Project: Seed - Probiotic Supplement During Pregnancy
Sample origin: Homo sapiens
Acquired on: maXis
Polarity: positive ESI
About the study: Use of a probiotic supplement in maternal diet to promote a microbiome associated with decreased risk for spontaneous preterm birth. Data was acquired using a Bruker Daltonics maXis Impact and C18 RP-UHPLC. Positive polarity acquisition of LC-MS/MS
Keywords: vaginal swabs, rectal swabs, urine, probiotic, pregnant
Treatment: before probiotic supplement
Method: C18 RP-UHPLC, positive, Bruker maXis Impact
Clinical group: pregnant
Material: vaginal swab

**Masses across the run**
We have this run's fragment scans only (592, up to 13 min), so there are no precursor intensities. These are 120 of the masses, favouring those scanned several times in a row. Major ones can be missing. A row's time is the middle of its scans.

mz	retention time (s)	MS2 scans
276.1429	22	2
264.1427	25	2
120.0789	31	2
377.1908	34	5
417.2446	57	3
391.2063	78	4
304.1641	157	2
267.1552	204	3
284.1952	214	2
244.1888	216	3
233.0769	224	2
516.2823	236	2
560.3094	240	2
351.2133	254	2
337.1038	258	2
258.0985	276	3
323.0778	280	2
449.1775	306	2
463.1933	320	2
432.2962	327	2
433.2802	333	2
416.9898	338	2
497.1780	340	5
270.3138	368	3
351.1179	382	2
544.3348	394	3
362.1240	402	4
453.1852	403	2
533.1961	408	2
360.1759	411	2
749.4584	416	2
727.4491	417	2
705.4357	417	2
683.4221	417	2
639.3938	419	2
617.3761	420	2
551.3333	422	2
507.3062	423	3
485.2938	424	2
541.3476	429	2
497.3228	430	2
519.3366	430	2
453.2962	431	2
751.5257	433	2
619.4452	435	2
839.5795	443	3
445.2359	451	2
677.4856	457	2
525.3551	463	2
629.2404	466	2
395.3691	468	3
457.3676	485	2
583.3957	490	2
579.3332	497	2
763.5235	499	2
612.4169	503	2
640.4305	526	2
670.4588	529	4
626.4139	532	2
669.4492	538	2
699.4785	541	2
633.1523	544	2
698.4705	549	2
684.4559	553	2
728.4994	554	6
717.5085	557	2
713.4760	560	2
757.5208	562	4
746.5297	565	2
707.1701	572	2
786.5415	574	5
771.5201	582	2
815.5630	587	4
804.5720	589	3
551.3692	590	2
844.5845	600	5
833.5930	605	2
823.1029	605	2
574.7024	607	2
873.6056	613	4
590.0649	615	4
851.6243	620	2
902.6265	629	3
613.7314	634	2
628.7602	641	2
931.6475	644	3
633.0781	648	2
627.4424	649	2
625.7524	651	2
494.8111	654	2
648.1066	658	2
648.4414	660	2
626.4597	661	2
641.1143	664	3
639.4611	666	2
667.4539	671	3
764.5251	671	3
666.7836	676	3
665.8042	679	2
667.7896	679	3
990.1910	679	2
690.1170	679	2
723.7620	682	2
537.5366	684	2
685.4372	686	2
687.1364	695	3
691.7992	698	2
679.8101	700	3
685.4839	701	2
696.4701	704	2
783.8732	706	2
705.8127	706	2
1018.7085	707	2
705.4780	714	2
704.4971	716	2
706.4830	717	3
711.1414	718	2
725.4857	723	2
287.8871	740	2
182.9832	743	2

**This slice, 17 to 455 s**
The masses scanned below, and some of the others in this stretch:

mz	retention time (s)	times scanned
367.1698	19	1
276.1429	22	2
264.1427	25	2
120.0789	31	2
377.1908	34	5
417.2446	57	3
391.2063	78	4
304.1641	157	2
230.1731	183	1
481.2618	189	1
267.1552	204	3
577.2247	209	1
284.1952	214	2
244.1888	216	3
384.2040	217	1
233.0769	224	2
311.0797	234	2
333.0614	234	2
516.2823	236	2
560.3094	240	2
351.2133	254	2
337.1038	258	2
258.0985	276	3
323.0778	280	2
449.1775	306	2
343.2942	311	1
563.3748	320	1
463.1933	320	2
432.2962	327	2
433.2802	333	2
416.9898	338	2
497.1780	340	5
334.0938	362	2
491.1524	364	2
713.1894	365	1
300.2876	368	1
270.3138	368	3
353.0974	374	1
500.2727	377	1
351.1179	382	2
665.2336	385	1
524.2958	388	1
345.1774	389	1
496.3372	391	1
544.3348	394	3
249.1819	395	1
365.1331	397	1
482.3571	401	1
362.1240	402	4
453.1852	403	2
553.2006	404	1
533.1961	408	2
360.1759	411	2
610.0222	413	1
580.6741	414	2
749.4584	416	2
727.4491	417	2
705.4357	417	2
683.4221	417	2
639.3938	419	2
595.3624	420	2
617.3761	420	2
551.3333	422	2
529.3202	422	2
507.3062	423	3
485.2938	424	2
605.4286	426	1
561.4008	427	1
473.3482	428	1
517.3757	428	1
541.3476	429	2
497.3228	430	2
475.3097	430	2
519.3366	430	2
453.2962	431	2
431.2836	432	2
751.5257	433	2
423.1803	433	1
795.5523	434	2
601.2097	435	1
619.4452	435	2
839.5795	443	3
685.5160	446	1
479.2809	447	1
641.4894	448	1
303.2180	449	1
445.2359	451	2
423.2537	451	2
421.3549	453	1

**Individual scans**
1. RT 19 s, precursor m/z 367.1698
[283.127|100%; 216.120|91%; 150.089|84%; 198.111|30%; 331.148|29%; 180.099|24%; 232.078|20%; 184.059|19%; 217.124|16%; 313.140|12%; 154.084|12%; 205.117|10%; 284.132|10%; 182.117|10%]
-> Neutral losses: 2 H2O to 331.148, 3 H2O to 313.140, C6H10O5 to 205.117.

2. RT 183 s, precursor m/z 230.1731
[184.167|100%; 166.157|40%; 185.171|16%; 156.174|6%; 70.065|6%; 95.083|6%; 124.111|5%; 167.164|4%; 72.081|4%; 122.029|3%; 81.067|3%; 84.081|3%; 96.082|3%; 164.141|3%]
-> Best ion formula, uncertain: C12H24NO3+. This scan alone may not settle the call.

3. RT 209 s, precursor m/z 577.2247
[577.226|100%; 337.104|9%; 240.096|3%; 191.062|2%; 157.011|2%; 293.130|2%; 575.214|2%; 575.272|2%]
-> Candidate ion formulas, none certain: C28H38ClN4O5S+ 0.11.

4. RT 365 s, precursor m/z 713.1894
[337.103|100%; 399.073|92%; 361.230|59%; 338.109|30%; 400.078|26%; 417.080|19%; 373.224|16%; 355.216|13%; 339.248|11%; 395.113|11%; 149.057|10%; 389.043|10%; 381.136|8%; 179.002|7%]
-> Candidate ion formulas, none certain: C23H41N2O21S+ 0.10.

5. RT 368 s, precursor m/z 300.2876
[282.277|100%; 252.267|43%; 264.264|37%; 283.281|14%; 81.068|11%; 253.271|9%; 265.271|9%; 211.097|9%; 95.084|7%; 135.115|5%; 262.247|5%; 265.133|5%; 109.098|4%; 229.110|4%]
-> Best ion formula, uncertain: C18H38NO2+. This scan alone may not settle the call.
Annotated peaks:
- 282.277 C18H36NO+ (loss of H2O)
- 252.267 C17H34N+ (loss of CH4O2)
- 95.084 C7H11+
Chance of each structure for C18H37NO2 [M+H]+:
- 0.21 2-[dimethyl(tetradecyl)azaniumyl]acetate, CCCCCCCCCCCCCC[N+](C)(C)CC(=O)[O-]
- 0.79 not listed

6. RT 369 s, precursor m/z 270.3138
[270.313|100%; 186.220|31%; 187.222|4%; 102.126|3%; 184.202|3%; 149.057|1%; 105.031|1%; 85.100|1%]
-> The ion is C18H40N+. This scan alone may not settle the call.

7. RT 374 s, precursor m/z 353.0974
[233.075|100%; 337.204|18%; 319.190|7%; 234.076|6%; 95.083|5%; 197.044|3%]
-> Best ion formula, uncertain: C18H18NaO6+. This scan alone may not settle the call. Some main peaks are unassigned, so the spectrum may be mixed.

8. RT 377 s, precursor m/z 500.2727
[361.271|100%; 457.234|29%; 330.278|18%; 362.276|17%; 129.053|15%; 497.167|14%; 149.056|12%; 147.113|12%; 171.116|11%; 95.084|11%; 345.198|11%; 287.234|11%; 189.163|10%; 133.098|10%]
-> Likely formula C23H44NO7P ([M+Na]+, ion C23H44NNaO7P+). Likely class: Glycerophospholipids. This scan alone may not settle the call.
Annotated peaks:
- 457.234 C21H39NaO7P+ (loss of C2H5N)
- 361.271 C21H38NaO3+
- 287.234 C18H32NaO+
- 149.056 C7H10NaO2+

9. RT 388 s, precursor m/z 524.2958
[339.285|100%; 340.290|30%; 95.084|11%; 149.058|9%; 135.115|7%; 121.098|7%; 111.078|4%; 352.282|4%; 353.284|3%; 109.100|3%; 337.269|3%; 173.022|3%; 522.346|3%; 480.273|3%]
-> Best ion formula, uncertain: C24H47NO9P+. Likely class: Glycerophospholipids.
Annotated peaks:
- 352.282 C21H38NO3+
- 149.058 C9H9O2+
- 95.084 C7H11+

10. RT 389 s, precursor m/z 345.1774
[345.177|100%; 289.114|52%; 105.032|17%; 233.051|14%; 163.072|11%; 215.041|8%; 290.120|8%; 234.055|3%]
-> Best ion formula, uncertain: C15H31NaO5P+. This ion alone may not settle the call.

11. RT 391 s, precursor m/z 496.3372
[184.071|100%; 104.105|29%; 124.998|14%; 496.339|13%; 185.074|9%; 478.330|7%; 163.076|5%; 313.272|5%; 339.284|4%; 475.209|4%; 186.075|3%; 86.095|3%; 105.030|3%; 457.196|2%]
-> Best ion formula, uncertain: C24H51NO7P+. This ion alone may not settle the call.

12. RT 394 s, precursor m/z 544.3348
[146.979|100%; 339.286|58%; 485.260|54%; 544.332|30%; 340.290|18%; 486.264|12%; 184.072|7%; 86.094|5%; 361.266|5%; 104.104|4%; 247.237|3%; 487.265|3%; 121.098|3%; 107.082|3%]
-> The ion is C26H52NNaO7P+.

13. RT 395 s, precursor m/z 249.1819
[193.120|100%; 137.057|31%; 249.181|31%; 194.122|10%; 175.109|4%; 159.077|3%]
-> Neutral losses: C4H8 to 193.120. Candidate ion formulas, none certain: C11H25N2O4+ 0.47.

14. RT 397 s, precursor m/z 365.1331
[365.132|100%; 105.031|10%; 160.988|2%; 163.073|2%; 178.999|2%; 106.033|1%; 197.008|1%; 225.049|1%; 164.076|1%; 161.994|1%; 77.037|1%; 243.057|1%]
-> [M+Na]+ of C20H22O5; a weak lead is Di(propylene glycol) dibenzoate, CC(COCC(C)OC(=O)c1ccccc1)OC(=O)c1ccccc1 or something close to it. This scan alone may not settle the call.
Annotated peaks:
- 163.073 C8H12NaO2+
- 105.031 C5H6NaO+
Chance of each structure for C20H22O5 [M+Na]+:
- 0.33 Di(propylene glycol) dibenzoate, CC(COCC(C)OC(=O)c1ccccc1)OC(=O)c1ccccc1
- 0.08 2-(2-benzoyloxypropoxy)propyl benzoate, CC(COC(=O)c1ccccc1)OCC(C)OC(=O)c1ccccc1
- 0.59 not listed

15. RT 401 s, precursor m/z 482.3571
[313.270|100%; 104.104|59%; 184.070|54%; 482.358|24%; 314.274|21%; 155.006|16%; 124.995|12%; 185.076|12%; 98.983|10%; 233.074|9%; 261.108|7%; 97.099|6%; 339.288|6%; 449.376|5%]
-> The ion is C24H53NO6P+. This scan alone may not settle the call.

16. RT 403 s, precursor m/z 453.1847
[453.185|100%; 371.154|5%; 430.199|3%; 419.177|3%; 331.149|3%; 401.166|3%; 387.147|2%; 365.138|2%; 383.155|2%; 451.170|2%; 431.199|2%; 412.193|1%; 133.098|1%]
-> Best ion formula, uncertain: C24H30NaO7+. This scan alone may not settle the call.

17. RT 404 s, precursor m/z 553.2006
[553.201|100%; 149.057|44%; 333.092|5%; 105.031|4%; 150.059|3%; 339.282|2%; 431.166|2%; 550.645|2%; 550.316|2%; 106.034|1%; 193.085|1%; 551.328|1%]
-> Best ion formula, uncertain: C28H34NaO10+. This scan alone may not settle the call.
Annotated peaks:
- 553.201 precursor
- 333.092 C15H18NaO7+
- 149.057 C7H10NaO2+
- 105.031 C5H6NaO+
Chance of each structure for C28H34O10 [M+Na]+:
- 0.34 bis[2-(2-benzoyloxyethoxy)ethyl] hexanedioate, O=C(CCCCC(=O)OCCOCCOC(=O)c1ccccc1)OCCOCCOC(=O)c1ccccc1
- 0.66 not listed

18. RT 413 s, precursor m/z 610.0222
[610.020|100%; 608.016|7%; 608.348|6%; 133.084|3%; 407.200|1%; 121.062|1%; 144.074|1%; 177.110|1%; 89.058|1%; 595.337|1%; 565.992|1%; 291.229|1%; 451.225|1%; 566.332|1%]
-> Unknown.

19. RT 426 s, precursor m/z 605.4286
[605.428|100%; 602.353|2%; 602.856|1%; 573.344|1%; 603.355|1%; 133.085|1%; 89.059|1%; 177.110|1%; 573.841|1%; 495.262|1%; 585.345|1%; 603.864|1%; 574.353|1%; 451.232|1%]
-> Best ion formula, uncertain: C32H61O10+. This ion alone may not settle the call.

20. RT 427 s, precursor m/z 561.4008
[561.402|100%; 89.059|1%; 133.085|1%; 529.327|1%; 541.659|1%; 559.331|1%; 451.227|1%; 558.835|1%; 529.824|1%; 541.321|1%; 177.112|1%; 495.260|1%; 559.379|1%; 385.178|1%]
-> [M+Na]+ of C28H58O9; a weak lead is Octaethylene glycol monododecyl ether, CCCCCCCCCCCCOCCOCCOCCOCCOCCOCCOCCOCCO or something close to it.

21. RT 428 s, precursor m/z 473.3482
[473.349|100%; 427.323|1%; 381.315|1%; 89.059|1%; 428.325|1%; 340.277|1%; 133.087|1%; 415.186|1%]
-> Best ion formula, uncertain: C24H50NaO7+. This scan alone may not settle the call.

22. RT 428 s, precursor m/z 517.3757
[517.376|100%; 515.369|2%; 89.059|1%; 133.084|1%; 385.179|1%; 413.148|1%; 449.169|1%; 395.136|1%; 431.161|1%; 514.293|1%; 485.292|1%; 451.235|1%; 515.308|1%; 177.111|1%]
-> Best ion formula, uncertain: C26H54NaO8+. This scan alone may not settle the call.

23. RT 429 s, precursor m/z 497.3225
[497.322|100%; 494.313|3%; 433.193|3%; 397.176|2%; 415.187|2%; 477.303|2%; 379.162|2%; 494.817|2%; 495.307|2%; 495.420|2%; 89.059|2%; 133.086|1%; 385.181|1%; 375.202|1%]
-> Low-mass fragments fit 89.059 C4H9O2+. Commonly read as 89.059 (polyethylene glycol unit), though other structures fit.

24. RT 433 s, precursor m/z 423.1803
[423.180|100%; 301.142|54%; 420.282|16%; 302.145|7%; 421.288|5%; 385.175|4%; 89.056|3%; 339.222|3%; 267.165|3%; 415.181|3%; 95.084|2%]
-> Candidate ion formulas, none certain: C21H28KN4O3+ 0.71. If right, neutral C21H28N4O3, [M+K]+. Assuming C21H28KN4O3+: assigned ions: 339.222 C20H27N4O+, 95.084 C7H11+.

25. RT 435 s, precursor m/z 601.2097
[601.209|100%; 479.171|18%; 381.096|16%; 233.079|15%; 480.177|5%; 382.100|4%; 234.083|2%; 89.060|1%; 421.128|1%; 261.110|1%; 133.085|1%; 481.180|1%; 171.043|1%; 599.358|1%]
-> Low-mass fragments fit 89.060 C4H9O2+. Candidate ion formulas, none certain: C22H37N2O17+ 0.13.

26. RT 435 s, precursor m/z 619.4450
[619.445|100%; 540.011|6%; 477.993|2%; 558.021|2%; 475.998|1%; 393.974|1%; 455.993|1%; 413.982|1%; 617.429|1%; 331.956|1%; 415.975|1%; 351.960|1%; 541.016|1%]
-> Best ion formula, uncertain: C31H64NaO10+. This ion alone may not settle the call.

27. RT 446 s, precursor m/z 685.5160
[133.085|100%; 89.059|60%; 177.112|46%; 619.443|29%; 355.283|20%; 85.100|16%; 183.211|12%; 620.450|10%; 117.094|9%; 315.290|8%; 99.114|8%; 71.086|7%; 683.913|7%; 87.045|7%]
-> Likely formula C35H72O12 ([M+H]+, ion C35H73O12+). Likely class: Organooxygen compounds.
Annotated peaks:
- 619.443 C33H63O10+
- 355.283 C21H39O4+
- 315.290 C19H39O3+
- 183.211 C13H27+
- 177.112 C8H17O4+
- 133.085 C6H13O3+
- 89.059 C4H9O2+
- 87.045 C4H7O2+
- 85.100 C6H13+
- 71.086 C5H11+
Chance of each structure for C35H72O12 [M+H]+:
- 0.42 CCCCCCCCCCCCCOCCOCCOCCOCCOCCOCCOCCOCCOCCOCCOCCO
- 0.05 CC(C)CCCCCCCCCCOCCOCCOCCOCCOCCOCCOCCOCCOCCOCCOCCO
- 0.53 not listed

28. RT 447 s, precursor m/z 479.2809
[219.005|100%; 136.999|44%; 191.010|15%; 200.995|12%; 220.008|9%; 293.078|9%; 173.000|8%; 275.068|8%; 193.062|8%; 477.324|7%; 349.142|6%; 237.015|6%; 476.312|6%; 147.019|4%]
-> Candidate ion formulas, none certain: C23H44O8P+ 0.16.

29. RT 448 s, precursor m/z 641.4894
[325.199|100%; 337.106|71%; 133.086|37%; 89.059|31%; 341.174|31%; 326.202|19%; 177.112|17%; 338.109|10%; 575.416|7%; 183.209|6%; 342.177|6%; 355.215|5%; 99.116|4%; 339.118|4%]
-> Likely formula C33H68O11 ([M+H]+, ion C33H69O11+). Likely class: Organooxygen compounds. This scan alone may not settle the call.
Annotated peaks:
- 575.416 C31H59O9+
- 183.209 C13H27+
- 177.112 C8H17O4+
- 133.086 C6H13O3+
- 99.116 C7H15+
- 89.059 C4H9O2+
Chance of each structure for C33H68O11 [M+H]+:
- 0.27 C13-Alcohol-10-ethoxylate, CCCCCCCCCCCCCOCCOCCOCCOCCOCCOCCOCCOCCOCCOCCO
- 0.73 not listed

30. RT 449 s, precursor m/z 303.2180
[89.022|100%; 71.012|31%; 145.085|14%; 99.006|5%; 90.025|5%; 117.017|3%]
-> [M+H]+ of C16H30O5; best candidate, uncertain: dibutyl 2-butoxybutanedioate, CCCCOC(=O)CC(OCCCC)C(=O)OCCCC.
Annotated peaks:
- 145.085 C7H13O3+
- 89.022 C3H5O3+
- 71.012 C3H3O2+
Chance of each structure for C16H30O5 [M+H]+:
- 0.58 dibutyl 2-butoxybutanedioate, CCCCOC(=O)CC(OCCCC)C(=O)OCCCC
- 0.09 bis(2-methylpropyl) 2-(2-methylpropoxy)butanedioate, CC(C)COC(=O)CC(OCC(C)C)C(=O)OCC(C)C
- 0.33 not listed

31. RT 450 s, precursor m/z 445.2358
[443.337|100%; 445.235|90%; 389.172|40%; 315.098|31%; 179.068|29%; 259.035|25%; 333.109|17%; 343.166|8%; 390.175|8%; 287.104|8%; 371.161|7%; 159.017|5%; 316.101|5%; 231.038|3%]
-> Likely formula C20H39O7P ([M+Na]+, ion C20H39NaO7P+). This scan alone may not settle the call.
Annotated peaks:
- 445.235 precursor
- 389.172 C16H31NaO7P+ (loss of C4H8)
- 371.161 C16H29NaO6P+ (loss of C4H10O)
- 333.109 C12H23NaO7P+
- 315.098 C12H21NaO6P+
- 287.104 C11H21NaO5P+
- 259.035 C8H13NaO6P+
- 179.068 C8H12NaO3+
- 159.017 C4H9NaO3P+
Chance of each structure for C20H39O7P [M+Na]+:
- 0.43 dibutyl 2-dibutoxyphosphorylbutanedioate, CCCCOC(=O)CC(C(=O)OCCCC)P(=O)(OCCCC)OCCCC
- 0.05 CC(C)COC(=O)CC(C(=O)OCC(C)C)P(=O)(OCC(C)C)OCC(C)C (in silico)
- 0.52 not listed

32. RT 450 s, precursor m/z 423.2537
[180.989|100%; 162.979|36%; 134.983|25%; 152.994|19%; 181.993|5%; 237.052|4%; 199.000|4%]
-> Comes out with scan 31, and together they fit one molecule, C20H39O7P, as [M+Na]+ there and [M+H]+ here. [M+H]+ of C20H39O7P; best candidate, uncertain: dibutyl 2-dibutoxyphosphorylbutanedioate, CCCCOC(=O)CC(C(=O)OCCCC)P(=O)(OCCCC)OCCCC. Likely class: Organic phosphonic acids and derivatives.
Annotated peaks:
- 237.052 C8H14O6P+
- 180.989 C4H6O6P+
- 162.979 C4H4O5P+
- 152.994 C3H6O5P+
- 134.983 C3H4O4P+
Chance of each structure for C20H39O7P [M+H]+:
- 0.64 dibutyl 2-dibutoxyphosphorylbutanedioate, CCCCOC(=O)CC(C(=O)OCCCC)P(=O)(OCCCC)OCCCC
- 0.36 not listed

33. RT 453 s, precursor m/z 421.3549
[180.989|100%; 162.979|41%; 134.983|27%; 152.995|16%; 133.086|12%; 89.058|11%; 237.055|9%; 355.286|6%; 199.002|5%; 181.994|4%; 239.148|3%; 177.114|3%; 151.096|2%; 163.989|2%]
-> Best ion formula, uncertain: C23H49O6+. Some main peaks are unassigned, so the spectrum may be mixed.

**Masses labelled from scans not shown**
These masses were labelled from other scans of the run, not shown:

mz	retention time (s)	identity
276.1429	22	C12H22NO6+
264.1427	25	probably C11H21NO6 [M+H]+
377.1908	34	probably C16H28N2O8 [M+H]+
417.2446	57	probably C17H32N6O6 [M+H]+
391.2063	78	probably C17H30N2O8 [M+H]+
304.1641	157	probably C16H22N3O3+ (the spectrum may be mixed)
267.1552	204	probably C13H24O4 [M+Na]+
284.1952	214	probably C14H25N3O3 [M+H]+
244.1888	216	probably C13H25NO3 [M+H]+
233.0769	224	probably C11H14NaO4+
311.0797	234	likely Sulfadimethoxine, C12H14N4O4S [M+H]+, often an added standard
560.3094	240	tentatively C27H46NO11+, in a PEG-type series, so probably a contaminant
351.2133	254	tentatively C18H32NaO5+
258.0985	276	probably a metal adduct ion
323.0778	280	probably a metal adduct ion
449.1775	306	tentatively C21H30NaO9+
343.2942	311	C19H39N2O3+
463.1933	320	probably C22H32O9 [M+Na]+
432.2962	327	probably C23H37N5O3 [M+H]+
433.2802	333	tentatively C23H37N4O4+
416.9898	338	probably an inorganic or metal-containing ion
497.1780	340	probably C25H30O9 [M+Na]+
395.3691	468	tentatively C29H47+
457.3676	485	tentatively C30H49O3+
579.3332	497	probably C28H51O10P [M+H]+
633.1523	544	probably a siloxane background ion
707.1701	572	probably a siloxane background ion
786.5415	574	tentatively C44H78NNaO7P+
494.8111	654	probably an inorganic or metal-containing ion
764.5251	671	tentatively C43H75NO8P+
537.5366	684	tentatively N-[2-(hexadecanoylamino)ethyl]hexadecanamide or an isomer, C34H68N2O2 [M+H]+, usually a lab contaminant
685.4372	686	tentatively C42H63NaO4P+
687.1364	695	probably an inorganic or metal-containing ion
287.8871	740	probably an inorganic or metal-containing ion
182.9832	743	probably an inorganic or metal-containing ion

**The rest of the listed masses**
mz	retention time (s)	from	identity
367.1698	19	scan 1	unassigned
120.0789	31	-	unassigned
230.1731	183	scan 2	tentatively C12H24NO3+
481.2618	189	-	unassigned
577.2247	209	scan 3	unassigned
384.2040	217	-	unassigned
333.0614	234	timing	probably [M+Na]+ of the molecule that gives 311.0797 (likely Sulfadimethoxine), often an added standard
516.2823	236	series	likely an ethoxylated polymer, one of a series 44.026 Da apart in neutral mass
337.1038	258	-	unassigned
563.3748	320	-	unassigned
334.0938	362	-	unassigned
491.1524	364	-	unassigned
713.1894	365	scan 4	unassigned
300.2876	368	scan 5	tentatively C18H38NO2+
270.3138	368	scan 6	probably C18H40N+
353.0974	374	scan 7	tentatively C18H18NaO6+ (the spectrum may be mixed)
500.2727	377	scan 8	probably C23H44NO7P [M+Na]+
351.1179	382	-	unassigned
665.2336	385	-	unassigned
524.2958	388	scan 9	tentatively C24H47NO9P+
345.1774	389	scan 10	tentatively C15H31NaO5P+
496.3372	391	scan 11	tentatively C24H51NO7P+
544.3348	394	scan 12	probably C26H52NNaO7P+
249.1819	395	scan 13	unassigned
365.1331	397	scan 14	tentatively Di(propylene glycol) dibenzoate or an isomer, C20H22O5 [M+Na]+, usually a lab contaminant
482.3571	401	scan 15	probably C24H53NO6P+
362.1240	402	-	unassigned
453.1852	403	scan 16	tentatively C24H30NaO7+
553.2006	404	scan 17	tentatively C28H34NaO10+
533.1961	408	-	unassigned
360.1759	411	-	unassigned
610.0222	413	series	likely an ethoxylated polymer, one of a series 44.026 Da apart in neutral mass
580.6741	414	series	likely an ethoxylated polymer, one of a series 44.026 Da apart in neutral mass
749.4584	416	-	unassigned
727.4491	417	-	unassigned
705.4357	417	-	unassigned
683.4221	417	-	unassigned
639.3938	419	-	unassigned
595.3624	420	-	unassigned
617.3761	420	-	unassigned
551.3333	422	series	likely an ethoxylated polymer, one of a series 44.026 Da apart in neutral mass
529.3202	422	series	likely an ethoxylated polymer, one of a series 44.026 Da apart in neutral mass
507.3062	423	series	likely an ethoxylated polymer, one of a series 44.026 Da apart in neutral mass
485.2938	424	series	likely an ethoxylated polymer, one of a series 44.026 Da apart in neutral mass
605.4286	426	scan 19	tentatively C32H61O10+, in a PEG-type series, so probably a contaminant
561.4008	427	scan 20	tentatively Octaethylene glycol monododecyl ether or an isomer, C28H58O9 [M+Na]+, usually a lab contaminant
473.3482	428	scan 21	tentatively C24H50NaO7+, in a PEG-type series, so probably a contaminant
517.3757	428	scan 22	tentatively C26H54NaO8+, in a PEG-type series, so probably a contaminant
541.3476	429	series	likely an ethoxylated polymer, one of a series 44.026 Da apart in neutral mass
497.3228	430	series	likely an ethoxylated polymer, one of a series 44.026 Da apart in neutral mass
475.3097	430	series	likely an ethoxylated polymer, one of a series 44.026 Da apart in neutral mass
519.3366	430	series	likely an ethoxylated polymer, one of a series 44.026 Da apart in neutral mass
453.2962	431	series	likely an ethoxylated polymer, one of a series 44.026 Da apart in neutral mass
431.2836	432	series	likely an ethoxylated polymer, one of a series 44.026 Da apart in neutral mass
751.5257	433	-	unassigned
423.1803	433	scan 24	unassigned
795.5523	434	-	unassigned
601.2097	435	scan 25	unassigned
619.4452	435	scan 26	tentatively C31H64NaO10+
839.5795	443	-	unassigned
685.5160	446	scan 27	probably C35H72O12 [M+H]+
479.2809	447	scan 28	unassigned
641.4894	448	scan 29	probably C33H68O11 [M+H]+
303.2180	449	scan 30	tentatively dibutyl 2-butoxybutanedioate, C16H30O5 [M+H]+, usually a lab contaminant
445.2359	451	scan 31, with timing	probably [M+Na]+ of the molecule that gives 423.2537 (tentatively dibutyl 2-dibutoxyphosphorylbutanedioate), usually a lab contaminant
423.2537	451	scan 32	tentatively dibutyl 2-dibutoxyphosphorylbutanedioate, C20H39O7P [M+H]+, usually a lab contaminant
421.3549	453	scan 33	tentatively C23H49O6+ (the spectrum may be mixed)
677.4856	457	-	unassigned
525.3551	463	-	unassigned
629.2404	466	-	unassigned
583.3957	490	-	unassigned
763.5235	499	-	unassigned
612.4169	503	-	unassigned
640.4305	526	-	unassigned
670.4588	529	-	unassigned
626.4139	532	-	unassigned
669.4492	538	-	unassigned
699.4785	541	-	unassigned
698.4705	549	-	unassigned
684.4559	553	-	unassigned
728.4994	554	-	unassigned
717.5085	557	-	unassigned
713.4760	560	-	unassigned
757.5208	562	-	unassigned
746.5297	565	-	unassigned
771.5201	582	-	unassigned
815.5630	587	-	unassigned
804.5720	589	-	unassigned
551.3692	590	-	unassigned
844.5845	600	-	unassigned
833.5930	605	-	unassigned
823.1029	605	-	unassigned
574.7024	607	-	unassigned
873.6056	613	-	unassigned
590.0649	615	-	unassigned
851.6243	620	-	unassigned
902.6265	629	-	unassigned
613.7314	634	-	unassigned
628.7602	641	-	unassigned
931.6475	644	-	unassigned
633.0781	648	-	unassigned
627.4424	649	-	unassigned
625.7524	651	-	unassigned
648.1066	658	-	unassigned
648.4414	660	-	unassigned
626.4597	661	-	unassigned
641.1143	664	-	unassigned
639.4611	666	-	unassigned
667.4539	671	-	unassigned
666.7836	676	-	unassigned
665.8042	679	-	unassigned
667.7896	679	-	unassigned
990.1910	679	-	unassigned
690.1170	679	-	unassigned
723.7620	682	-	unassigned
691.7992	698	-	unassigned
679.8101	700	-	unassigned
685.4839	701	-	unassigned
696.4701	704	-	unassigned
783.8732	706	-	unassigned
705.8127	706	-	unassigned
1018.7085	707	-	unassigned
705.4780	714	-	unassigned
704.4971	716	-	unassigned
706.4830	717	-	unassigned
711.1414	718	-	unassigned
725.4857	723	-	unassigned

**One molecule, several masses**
- At 234 s, 2 masses probably come from one molecule, likely Sulfadimethoxine (C12H14N4O4S), often an added standard: 311.0797 [M+H]+ and 333.0614 [M+Na]+.
- At 451 s, 2 masses probably come from one molecule, tentatively dibutyl 2-dibutoxyphosphorylbutanedioate (C20H39O7P), usually a lab contaminant: 423.2537 [M+H]+ and 445.2359 [M+Na]+.